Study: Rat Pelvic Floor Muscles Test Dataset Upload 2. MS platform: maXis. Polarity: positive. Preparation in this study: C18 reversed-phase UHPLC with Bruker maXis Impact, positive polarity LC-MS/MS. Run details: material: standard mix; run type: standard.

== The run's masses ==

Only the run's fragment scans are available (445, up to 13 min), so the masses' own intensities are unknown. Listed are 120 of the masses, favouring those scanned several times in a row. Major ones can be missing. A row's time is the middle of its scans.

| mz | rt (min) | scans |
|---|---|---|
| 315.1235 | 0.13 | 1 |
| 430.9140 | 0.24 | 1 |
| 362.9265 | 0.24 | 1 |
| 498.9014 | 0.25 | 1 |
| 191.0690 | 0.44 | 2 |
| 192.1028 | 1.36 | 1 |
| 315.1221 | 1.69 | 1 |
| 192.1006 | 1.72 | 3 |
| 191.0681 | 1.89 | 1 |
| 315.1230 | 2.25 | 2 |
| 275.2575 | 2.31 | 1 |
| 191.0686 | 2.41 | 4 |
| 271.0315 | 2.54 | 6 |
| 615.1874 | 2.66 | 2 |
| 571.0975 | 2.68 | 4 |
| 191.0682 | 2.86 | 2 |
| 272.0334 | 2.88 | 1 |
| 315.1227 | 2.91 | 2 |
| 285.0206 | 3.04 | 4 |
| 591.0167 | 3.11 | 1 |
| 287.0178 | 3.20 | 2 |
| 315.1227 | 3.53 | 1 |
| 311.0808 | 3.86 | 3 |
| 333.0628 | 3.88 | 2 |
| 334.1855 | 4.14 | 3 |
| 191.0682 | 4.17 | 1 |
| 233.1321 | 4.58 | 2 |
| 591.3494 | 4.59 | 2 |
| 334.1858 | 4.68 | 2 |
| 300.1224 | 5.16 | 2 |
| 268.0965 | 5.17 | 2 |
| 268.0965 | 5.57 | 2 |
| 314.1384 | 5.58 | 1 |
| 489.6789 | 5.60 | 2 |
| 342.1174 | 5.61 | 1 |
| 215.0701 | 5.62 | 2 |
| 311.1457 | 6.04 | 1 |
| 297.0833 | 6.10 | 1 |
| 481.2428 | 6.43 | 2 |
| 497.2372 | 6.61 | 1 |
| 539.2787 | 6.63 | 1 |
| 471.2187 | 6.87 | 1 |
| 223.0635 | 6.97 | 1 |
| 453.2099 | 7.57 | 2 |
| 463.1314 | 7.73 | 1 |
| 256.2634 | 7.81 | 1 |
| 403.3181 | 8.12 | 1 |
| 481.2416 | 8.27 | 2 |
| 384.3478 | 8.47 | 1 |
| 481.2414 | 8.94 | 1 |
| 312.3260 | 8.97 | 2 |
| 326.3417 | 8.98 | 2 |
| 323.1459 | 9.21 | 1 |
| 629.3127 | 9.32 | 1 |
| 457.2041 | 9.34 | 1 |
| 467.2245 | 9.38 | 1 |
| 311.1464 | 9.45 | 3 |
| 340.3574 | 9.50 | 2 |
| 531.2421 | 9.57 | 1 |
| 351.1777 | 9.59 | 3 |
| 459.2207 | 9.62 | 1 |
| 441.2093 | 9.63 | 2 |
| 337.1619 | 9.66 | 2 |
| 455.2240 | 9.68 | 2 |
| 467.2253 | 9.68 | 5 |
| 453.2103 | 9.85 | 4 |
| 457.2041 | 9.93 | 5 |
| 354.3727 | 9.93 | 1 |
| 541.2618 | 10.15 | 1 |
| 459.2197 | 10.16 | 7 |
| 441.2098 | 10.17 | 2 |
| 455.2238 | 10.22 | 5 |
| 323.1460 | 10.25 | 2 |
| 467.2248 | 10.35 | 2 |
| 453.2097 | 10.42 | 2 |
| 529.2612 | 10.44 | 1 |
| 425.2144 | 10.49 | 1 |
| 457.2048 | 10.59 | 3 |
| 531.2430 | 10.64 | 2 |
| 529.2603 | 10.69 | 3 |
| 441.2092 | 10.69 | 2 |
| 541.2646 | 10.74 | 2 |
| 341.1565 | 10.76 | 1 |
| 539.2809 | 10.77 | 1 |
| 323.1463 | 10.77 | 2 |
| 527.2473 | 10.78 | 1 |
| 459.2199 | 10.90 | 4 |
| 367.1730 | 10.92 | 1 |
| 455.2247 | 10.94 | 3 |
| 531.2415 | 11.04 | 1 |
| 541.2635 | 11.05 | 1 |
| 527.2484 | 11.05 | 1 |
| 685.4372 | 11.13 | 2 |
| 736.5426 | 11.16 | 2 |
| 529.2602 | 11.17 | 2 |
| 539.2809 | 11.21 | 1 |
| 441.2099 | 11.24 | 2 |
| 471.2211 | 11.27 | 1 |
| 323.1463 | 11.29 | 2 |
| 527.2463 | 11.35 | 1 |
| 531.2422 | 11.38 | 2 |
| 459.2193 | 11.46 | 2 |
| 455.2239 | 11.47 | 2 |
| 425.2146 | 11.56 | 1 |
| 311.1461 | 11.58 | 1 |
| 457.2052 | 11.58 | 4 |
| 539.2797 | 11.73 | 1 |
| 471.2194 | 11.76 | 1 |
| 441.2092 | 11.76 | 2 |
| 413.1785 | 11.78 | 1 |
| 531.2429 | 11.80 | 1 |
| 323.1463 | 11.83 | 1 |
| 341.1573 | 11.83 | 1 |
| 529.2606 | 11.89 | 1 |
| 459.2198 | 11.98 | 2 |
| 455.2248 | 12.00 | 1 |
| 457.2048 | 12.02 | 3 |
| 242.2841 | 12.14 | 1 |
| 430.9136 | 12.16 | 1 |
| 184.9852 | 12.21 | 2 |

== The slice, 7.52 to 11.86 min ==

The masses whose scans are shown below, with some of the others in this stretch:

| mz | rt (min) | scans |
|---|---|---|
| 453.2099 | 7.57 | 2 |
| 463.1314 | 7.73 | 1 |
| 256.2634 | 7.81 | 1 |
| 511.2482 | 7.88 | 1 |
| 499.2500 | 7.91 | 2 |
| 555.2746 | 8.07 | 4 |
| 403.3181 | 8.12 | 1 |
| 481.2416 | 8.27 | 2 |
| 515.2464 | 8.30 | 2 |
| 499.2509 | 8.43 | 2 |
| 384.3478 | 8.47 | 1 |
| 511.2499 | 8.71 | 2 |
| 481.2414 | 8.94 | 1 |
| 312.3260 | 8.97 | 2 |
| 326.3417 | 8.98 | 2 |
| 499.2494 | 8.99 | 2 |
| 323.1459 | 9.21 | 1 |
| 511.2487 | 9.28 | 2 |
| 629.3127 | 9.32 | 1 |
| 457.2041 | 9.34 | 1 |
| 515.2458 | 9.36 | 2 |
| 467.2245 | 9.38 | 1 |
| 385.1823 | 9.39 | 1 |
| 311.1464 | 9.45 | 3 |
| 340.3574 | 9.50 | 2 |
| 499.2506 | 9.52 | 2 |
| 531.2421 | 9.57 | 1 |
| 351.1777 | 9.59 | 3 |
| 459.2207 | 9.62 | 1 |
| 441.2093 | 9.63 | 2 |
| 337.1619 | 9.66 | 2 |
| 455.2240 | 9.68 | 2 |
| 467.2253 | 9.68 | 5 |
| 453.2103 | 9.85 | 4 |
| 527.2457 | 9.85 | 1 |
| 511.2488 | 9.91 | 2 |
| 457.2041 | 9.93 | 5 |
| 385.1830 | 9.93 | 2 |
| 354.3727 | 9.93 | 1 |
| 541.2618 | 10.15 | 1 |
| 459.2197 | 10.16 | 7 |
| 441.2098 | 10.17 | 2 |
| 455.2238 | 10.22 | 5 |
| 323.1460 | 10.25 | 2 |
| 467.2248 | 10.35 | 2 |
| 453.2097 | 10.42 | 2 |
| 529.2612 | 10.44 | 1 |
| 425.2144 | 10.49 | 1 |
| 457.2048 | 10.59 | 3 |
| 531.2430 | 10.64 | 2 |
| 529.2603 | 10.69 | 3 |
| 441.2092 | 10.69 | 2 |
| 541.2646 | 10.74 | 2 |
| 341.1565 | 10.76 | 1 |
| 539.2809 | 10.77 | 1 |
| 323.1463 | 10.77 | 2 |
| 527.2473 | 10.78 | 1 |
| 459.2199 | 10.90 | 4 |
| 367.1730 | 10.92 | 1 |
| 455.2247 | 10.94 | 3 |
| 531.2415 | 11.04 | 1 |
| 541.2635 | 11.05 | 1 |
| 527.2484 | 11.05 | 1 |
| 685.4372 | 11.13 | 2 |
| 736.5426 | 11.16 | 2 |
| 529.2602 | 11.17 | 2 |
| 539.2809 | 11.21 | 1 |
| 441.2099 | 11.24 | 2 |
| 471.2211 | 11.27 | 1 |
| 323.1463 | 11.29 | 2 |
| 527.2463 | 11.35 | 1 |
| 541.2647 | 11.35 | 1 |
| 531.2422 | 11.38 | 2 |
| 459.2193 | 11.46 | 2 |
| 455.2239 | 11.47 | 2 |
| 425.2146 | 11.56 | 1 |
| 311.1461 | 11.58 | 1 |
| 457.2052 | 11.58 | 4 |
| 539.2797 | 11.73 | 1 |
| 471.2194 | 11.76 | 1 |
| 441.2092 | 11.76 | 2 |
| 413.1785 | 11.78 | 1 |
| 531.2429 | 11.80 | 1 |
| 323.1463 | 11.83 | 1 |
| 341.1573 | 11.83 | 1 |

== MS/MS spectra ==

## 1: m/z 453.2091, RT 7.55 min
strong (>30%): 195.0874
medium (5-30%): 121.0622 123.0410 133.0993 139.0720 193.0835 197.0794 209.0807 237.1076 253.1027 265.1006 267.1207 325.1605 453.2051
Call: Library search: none. No confident formula.

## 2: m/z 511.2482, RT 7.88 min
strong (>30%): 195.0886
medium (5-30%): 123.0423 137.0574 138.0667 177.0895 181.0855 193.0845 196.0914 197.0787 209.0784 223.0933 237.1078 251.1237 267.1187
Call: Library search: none. No confident formula. Fragments with one fitting formula: 138.0667 C6H8N3O+.

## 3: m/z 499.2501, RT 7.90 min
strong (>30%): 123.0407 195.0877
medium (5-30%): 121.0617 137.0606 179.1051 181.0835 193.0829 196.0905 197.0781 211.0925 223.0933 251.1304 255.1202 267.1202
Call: Ion formula probably C23H40NaO10+. (p = 0.52).
Peak assignments: 179.1051 = C9H16NaO2+

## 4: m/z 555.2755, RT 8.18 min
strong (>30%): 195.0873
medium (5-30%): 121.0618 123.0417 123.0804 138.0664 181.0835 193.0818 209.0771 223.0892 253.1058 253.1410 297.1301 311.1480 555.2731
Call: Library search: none. No confident formula. Fragments with one fitting formula: 138.0664 C6H8N3O+, 123.0804 C8H11O+.

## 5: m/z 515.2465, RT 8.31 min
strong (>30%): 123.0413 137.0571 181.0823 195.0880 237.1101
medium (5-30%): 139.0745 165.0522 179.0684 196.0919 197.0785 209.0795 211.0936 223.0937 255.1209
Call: Ion formula probably C21H35N6O9+. The call may need more than this one scan. (p = 0.80).
Peak assignments: 211.0936 = C7H11N6O2+

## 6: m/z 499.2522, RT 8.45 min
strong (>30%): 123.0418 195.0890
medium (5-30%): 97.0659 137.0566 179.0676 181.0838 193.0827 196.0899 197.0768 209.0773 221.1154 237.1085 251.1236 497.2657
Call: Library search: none. No confident formula.

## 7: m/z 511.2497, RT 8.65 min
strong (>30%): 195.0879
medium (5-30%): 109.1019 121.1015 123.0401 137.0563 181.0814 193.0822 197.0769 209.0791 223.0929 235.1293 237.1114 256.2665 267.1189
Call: Ion formula probably C22H35N6O8+. The call may need more than this one scan. (p = 0.71).
Peak assignments: 121.1015 = C9H13+ | 109.1019 = C8H13+
Possible structures for C22H34N6O8 [M+H]+ (probability): CC(NC(=O)C1CCCN1C(=O)CNC(=O)C1CC(O)CN1C(=O)C1CCCN1C(=O)CN)C(=O)O 0.45 | not listed 0.55

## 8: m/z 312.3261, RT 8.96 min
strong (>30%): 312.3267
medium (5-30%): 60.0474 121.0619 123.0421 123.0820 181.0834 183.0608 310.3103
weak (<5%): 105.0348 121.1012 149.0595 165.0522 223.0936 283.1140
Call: Ion formula probably C20H42NO+. A better scan would help confirm this.

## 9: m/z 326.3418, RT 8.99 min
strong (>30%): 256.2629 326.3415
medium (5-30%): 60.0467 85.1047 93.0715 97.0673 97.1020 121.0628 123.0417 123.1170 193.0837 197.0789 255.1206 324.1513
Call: Ion C21H44NO+, likely [M+H]+ of C21H43NO; structure open.

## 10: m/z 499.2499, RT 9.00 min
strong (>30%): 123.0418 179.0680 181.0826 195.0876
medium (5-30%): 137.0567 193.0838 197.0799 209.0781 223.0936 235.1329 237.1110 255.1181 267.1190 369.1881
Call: Ion formula probably C23H40NaO10+.

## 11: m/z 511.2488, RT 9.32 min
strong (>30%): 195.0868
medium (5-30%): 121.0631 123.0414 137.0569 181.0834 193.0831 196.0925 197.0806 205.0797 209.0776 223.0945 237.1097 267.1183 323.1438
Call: Ion formula probably C22H35N6O8+. The call may need more than this one scan. (p = 0.72).
Possible structures for C22H34N6O8 [M+H]+ (probability): CC(NC(=O)C1CCCN1C(=O)CNC(=O)C1CC(O)CN1C(=O)C1CCCN1C(=O)CN)C(=O)O 0.45 | not listed 0.55

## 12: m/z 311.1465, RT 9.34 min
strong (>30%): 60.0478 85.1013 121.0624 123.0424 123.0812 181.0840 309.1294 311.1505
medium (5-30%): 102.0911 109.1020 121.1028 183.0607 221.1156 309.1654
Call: Ion formula probably C14H24NaO6+. The call may need more than this one scan. (p = 0.69).
Peak assignments: 221.1156 = C11H18NaO3+ | 123.0812 = C8H11O+ | 109.1020 = C8H13+ | 85.1013 = C6H13+

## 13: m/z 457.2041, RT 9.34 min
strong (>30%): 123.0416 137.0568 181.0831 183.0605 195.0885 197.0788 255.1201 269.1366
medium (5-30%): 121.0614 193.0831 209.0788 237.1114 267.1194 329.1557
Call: Ion formula probably C20H34NaO10+. The call may need more than this one scan. (p = 0.66).
Peak assignments: 269.1366 = C12H22NaO5+

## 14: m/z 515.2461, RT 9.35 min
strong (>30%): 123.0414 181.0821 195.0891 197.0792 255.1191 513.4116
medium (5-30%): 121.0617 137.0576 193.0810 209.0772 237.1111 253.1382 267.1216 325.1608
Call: Ion formula probably C21H35N6O9+. The call may need more than this one scan. (p = 0.80)

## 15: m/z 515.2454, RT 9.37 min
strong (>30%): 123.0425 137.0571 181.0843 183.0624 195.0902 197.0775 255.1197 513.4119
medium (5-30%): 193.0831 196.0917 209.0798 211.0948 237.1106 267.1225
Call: Ion formula probably C21H35N6O9+. The call may need more than this one scan. (p = 0.76).
Peak assignments: 211.0948 = C7H11N6O2+

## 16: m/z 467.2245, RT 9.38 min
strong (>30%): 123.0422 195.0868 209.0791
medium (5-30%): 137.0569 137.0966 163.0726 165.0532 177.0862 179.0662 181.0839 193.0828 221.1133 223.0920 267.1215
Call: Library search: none. No confident formula. Fragments with one fitting formula: 137.0966 C9H13O+.

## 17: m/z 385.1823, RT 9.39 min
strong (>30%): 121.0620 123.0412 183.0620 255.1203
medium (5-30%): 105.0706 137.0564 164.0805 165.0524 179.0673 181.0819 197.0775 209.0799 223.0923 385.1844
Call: Ion formula probably C17H30NaO8+. (p = 0.60).
Peak assignments: 385.1844 = C17H30NaO8+ (precursor) | 105.0706 = C8H9+

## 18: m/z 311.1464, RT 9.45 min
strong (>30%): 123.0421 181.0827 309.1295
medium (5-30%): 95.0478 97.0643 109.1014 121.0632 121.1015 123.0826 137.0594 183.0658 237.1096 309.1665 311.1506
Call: Ion formula probably C14H24NaO6+. The call may need more than this one scan. (p = 0.72).
Peak assignments: 121.1015 = C9H13+ | 109.1014 = C8H13+ | 97.0643 = C6H9O+

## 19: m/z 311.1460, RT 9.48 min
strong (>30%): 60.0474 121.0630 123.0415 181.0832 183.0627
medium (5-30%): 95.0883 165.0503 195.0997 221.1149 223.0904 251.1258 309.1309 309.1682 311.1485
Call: Ion formula probably C14H24NaO6+. The call may need more than this one scan. (p = 0.66).
Peak assignments: 311.1485 = C14H24NaO6+ (precursor) | 251.1258 = C12H20NaO4+ | 221.1149 = C11H18NaO3+

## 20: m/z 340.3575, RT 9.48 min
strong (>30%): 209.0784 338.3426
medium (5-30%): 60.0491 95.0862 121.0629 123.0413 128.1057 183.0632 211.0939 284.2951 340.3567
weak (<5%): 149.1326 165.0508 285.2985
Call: Ion formula probably C22H46NO+. A better scan would help confirm this.

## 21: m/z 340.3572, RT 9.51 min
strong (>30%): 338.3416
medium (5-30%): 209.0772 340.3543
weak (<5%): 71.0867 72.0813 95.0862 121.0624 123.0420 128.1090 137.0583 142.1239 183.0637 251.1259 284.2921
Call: Ion formula probably C22H46NO+. A better scan would help confirm this.

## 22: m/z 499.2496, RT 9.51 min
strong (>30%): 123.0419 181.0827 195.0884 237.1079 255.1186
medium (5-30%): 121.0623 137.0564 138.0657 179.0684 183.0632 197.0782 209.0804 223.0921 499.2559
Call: Ion formula probably C23H40NaO10+. (p = 0.52)

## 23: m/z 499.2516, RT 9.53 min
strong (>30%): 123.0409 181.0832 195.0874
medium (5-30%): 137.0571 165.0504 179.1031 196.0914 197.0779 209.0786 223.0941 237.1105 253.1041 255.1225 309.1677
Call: Ion formula probably C23H40NaO10+. (p = 0.52).
Peak assignments: 309.1677 = C15H26NaO5+ | 253.1041 = C11H18NaO5+

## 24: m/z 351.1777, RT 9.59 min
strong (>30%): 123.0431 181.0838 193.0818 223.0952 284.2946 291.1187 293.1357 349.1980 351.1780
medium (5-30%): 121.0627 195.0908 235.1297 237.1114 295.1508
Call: Ion formula probably C17H28NaO6+. A better scan would help confirm this.

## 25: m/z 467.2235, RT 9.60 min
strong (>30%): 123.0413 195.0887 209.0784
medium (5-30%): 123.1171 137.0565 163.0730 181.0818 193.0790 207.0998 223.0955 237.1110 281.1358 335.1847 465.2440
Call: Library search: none. No confident formula. Fragments with one fitting formula: 123.1171 C9H15+.

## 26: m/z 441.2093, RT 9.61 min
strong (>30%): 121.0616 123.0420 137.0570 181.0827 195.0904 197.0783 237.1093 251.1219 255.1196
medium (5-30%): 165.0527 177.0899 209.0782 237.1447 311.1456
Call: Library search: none. No confident formula.

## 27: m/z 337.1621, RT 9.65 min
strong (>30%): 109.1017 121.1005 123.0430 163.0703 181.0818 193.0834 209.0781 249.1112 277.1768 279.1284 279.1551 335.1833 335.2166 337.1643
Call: Ion formula probably C16H26NaO6+. The call may need more than this one scan.

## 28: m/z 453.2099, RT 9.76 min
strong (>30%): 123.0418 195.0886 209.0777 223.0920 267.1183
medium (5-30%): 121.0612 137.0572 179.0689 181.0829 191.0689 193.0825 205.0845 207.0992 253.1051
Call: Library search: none. No confident formula.

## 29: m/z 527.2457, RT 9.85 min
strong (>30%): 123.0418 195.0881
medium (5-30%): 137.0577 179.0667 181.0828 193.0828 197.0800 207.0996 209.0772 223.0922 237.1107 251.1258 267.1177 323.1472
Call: Ion formula probably C24H40NaO11+. The call may need more than this one scan. (p = 0.63).
Peak assignments: 323.1472 = C15H24NaO6+ | 251.1258 = C12H20NaO4+ | 207.0996 = C10H16NaO3+

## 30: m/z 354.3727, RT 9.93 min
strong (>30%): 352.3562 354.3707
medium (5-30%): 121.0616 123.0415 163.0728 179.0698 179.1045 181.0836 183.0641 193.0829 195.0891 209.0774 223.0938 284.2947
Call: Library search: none. No confident formula.

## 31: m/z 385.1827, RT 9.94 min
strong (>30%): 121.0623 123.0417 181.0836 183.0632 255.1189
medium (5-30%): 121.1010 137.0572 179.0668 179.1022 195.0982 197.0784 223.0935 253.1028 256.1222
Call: Ion formula probably C17H30NaO8+. (p = 0.60).
Peak assignments: 121.1010 = C9H13+

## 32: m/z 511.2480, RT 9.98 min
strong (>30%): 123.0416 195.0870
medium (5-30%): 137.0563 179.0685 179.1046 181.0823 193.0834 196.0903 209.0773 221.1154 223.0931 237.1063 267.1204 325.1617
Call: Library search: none. No confident formula.

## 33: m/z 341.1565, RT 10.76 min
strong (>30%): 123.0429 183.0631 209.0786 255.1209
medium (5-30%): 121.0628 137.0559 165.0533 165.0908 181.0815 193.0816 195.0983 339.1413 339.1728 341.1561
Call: Ion formula probably C15H26NaO7+. The call may need more than this one scan. (p = 0.62).
Peak assignments: 341.1561 = C15H26NaO7+ (precursor) | 165.0908 = C10H13O2+

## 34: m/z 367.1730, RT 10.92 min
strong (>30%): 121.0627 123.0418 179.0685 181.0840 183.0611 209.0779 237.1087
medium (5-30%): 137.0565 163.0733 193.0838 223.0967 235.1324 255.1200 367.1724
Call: Ion formula probably C17H28NaO7+. The call may need more than this one scan. (p = 0.66).
Peak assignments: 367.1724 = C17H28NaO7+ (precursor) | 163.0733 = C8H12NaO2+

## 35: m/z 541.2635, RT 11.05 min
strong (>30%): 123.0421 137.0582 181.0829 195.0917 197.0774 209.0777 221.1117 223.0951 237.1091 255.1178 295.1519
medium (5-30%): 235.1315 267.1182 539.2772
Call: Ion formula probably C27H41O11+. The call may need more than this one scan. Some main peaks are unassigned, so the spectrum may be mixed.

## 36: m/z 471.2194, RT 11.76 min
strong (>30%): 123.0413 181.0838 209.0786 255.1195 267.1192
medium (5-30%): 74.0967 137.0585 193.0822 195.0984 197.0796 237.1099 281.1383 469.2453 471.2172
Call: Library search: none. No confident formula. Fragments with one fitting formula: 74.0967 C4H12N+.

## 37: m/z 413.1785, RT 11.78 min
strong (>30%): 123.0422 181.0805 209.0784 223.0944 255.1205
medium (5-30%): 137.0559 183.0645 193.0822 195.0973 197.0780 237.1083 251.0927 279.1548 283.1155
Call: Ion C18H30NaO9+, likely [M+Na]+ of C18H30O9; structure open. (p = 0.79).
Peak assignments: 283.1155 = C12H20NaO6+

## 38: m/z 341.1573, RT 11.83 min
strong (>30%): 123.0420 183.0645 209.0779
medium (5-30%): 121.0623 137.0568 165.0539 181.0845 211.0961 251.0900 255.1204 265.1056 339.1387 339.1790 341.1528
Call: Ion formula probably C15H26NaO7+. The call may need more than this one scan. (p = 0.56).
Peak assignments: 265.1056 = C12H18NaO5+ | 251.0900 = C11H16NaO5+ | 211.0961 = C11H15O4+

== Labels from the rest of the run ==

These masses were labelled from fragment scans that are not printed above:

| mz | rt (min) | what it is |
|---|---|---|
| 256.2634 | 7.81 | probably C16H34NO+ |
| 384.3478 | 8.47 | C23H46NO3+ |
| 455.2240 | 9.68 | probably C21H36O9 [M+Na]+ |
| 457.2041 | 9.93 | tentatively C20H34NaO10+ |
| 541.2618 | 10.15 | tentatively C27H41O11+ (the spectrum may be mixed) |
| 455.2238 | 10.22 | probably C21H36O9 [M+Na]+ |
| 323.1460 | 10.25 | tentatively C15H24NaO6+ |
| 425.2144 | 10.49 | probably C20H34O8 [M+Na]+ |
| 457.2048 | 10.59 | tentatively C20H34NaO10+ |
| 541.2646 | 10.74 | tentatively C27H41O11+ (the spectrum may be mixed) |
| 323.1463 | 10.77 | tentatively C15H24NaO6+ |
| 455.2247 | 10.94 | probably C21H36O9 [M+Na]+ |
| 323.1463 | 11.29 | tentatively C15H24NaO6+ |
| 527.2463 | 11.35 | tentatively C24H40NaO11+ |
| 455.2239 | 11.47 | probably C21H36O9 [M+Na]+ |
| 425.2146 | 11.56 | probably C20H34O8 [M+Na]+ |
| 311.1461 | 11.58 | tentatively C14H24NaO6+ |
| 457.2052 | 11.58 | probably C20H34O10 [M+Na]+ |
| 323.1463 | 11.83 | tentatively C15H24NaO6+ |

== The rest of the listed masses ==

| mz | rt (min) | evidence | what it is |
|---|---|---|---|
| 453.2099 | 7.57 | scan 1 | unknown |
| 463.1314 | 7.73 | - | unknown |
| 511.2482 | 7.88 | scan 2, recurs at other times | unknown (perhaps background, or a peak's tail) |
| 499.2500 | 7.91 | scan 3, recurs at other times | tentatively C23H40NaO10+ (perhaps background, or a peak's tail) |
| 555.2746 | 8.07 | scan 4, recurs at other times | unknown (perhaps background, or a peak's tail) |
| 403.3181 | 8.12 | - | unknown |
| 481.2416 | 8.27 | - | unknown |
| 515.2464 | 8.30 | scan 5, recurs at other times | tentatively C21H35N6O9+ (perhaps background, or a peak's tail) |
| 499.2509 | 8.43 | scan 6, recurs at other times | unknown (perhaps background, or a peak's tail) |
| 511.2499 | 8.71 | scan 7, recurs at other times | tentatively C22H35N6O8+ (perhaps background, or a peak's tail) |
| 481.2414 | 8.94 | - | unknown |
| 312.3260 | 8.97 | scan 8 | tentatively C20H42NO+ |
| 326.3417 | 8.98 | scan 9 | probably C21H43NO [M+H]+ |
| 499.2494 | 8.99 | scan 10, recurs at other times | tentatively C23H40NaO10+ (perhaps background, or a peak's tail) |
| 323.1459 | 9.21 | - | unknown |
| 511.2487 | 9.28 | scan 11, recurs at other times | tentatively C22H35N6O8+ (perhaps background, or a peak's tail) |
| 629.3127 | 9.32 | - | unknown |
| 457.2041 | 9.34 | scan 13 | tentatively C20H34NaO10+ |
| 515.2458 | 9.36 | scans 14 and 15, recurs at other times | tentatively C21H35N6O9+ (perhaps background, or a peak's tail) |
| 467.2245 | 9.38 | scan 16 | unknown |
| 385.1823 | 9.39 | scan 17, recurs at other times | tentatively C17H30NaO8+ (perhaps background, or a peak's tail) |
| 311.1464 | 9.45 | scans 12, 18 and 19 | tentatively C14H24NaO6+ |
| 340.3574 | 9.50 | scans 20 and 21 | tentatively C22H46NO+ |
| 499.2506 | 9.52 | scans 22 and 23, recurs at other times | tentatively C23H40NaO10+ (perhaps background, or a peak's tail) |
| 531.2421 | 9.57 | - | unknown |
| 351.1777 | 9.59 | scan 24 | tentatively C17H28NaO6+ |
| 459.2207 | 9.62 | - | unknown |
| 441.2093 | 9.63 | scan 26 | unknown |
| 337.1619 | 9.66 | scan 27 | tentatively C16H26NaO6+ |
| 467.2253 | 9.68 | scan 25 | unknown |
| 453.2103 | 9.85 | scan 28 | unknown |
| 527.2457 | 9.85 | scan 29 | tentatively C24H40NaO11+ |
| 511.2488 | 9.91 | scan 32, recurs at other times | unknown (perhaps background, or a peak's tail) |
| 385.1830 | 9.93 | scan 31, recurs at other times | tentatively C17H30NaO8+ (perhaps background, or a peak's tail) |
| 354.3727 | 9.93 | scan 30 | unknown |
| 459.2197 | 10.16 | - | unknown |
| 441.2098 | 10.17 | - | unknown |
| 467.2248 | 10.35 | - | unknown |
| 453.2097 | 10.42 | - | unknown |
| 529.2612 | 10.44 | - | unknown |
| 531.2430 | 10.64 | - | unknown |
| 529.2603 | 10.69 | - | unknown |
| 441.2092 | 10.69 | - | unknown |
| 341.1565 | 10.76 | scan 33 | tentatively C15H26NaO7+ |
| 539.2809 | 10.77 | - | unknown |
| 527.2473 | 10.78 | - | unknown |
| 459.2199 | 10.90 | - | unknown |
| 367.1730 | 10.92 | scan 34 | tentatively C17H28NaO7+ |
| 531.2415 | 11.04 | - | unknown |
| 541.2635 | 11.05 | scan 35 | tentatively C27H41O11+ (the spectrum may be mixed) |
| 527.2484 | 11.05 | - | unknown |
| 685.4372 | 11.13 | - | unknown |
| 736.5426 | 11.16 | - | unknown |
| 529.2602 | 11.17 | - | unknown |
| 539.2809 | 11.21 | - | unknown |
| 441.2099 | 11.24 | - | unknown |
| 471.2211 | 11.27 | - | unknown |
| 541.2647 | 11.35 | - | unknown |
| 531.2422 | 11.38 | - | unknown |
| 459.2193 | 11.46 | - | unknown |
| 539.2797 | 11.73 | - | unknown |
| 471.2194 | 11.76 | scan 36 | unknown |
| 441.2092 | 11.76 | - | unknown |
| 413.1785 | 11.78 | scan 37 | probably C18H30O9 [M+Na]+ |
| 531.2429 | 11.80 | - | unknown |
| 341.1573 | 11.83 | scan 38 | tentatively C15H26NaO7+ |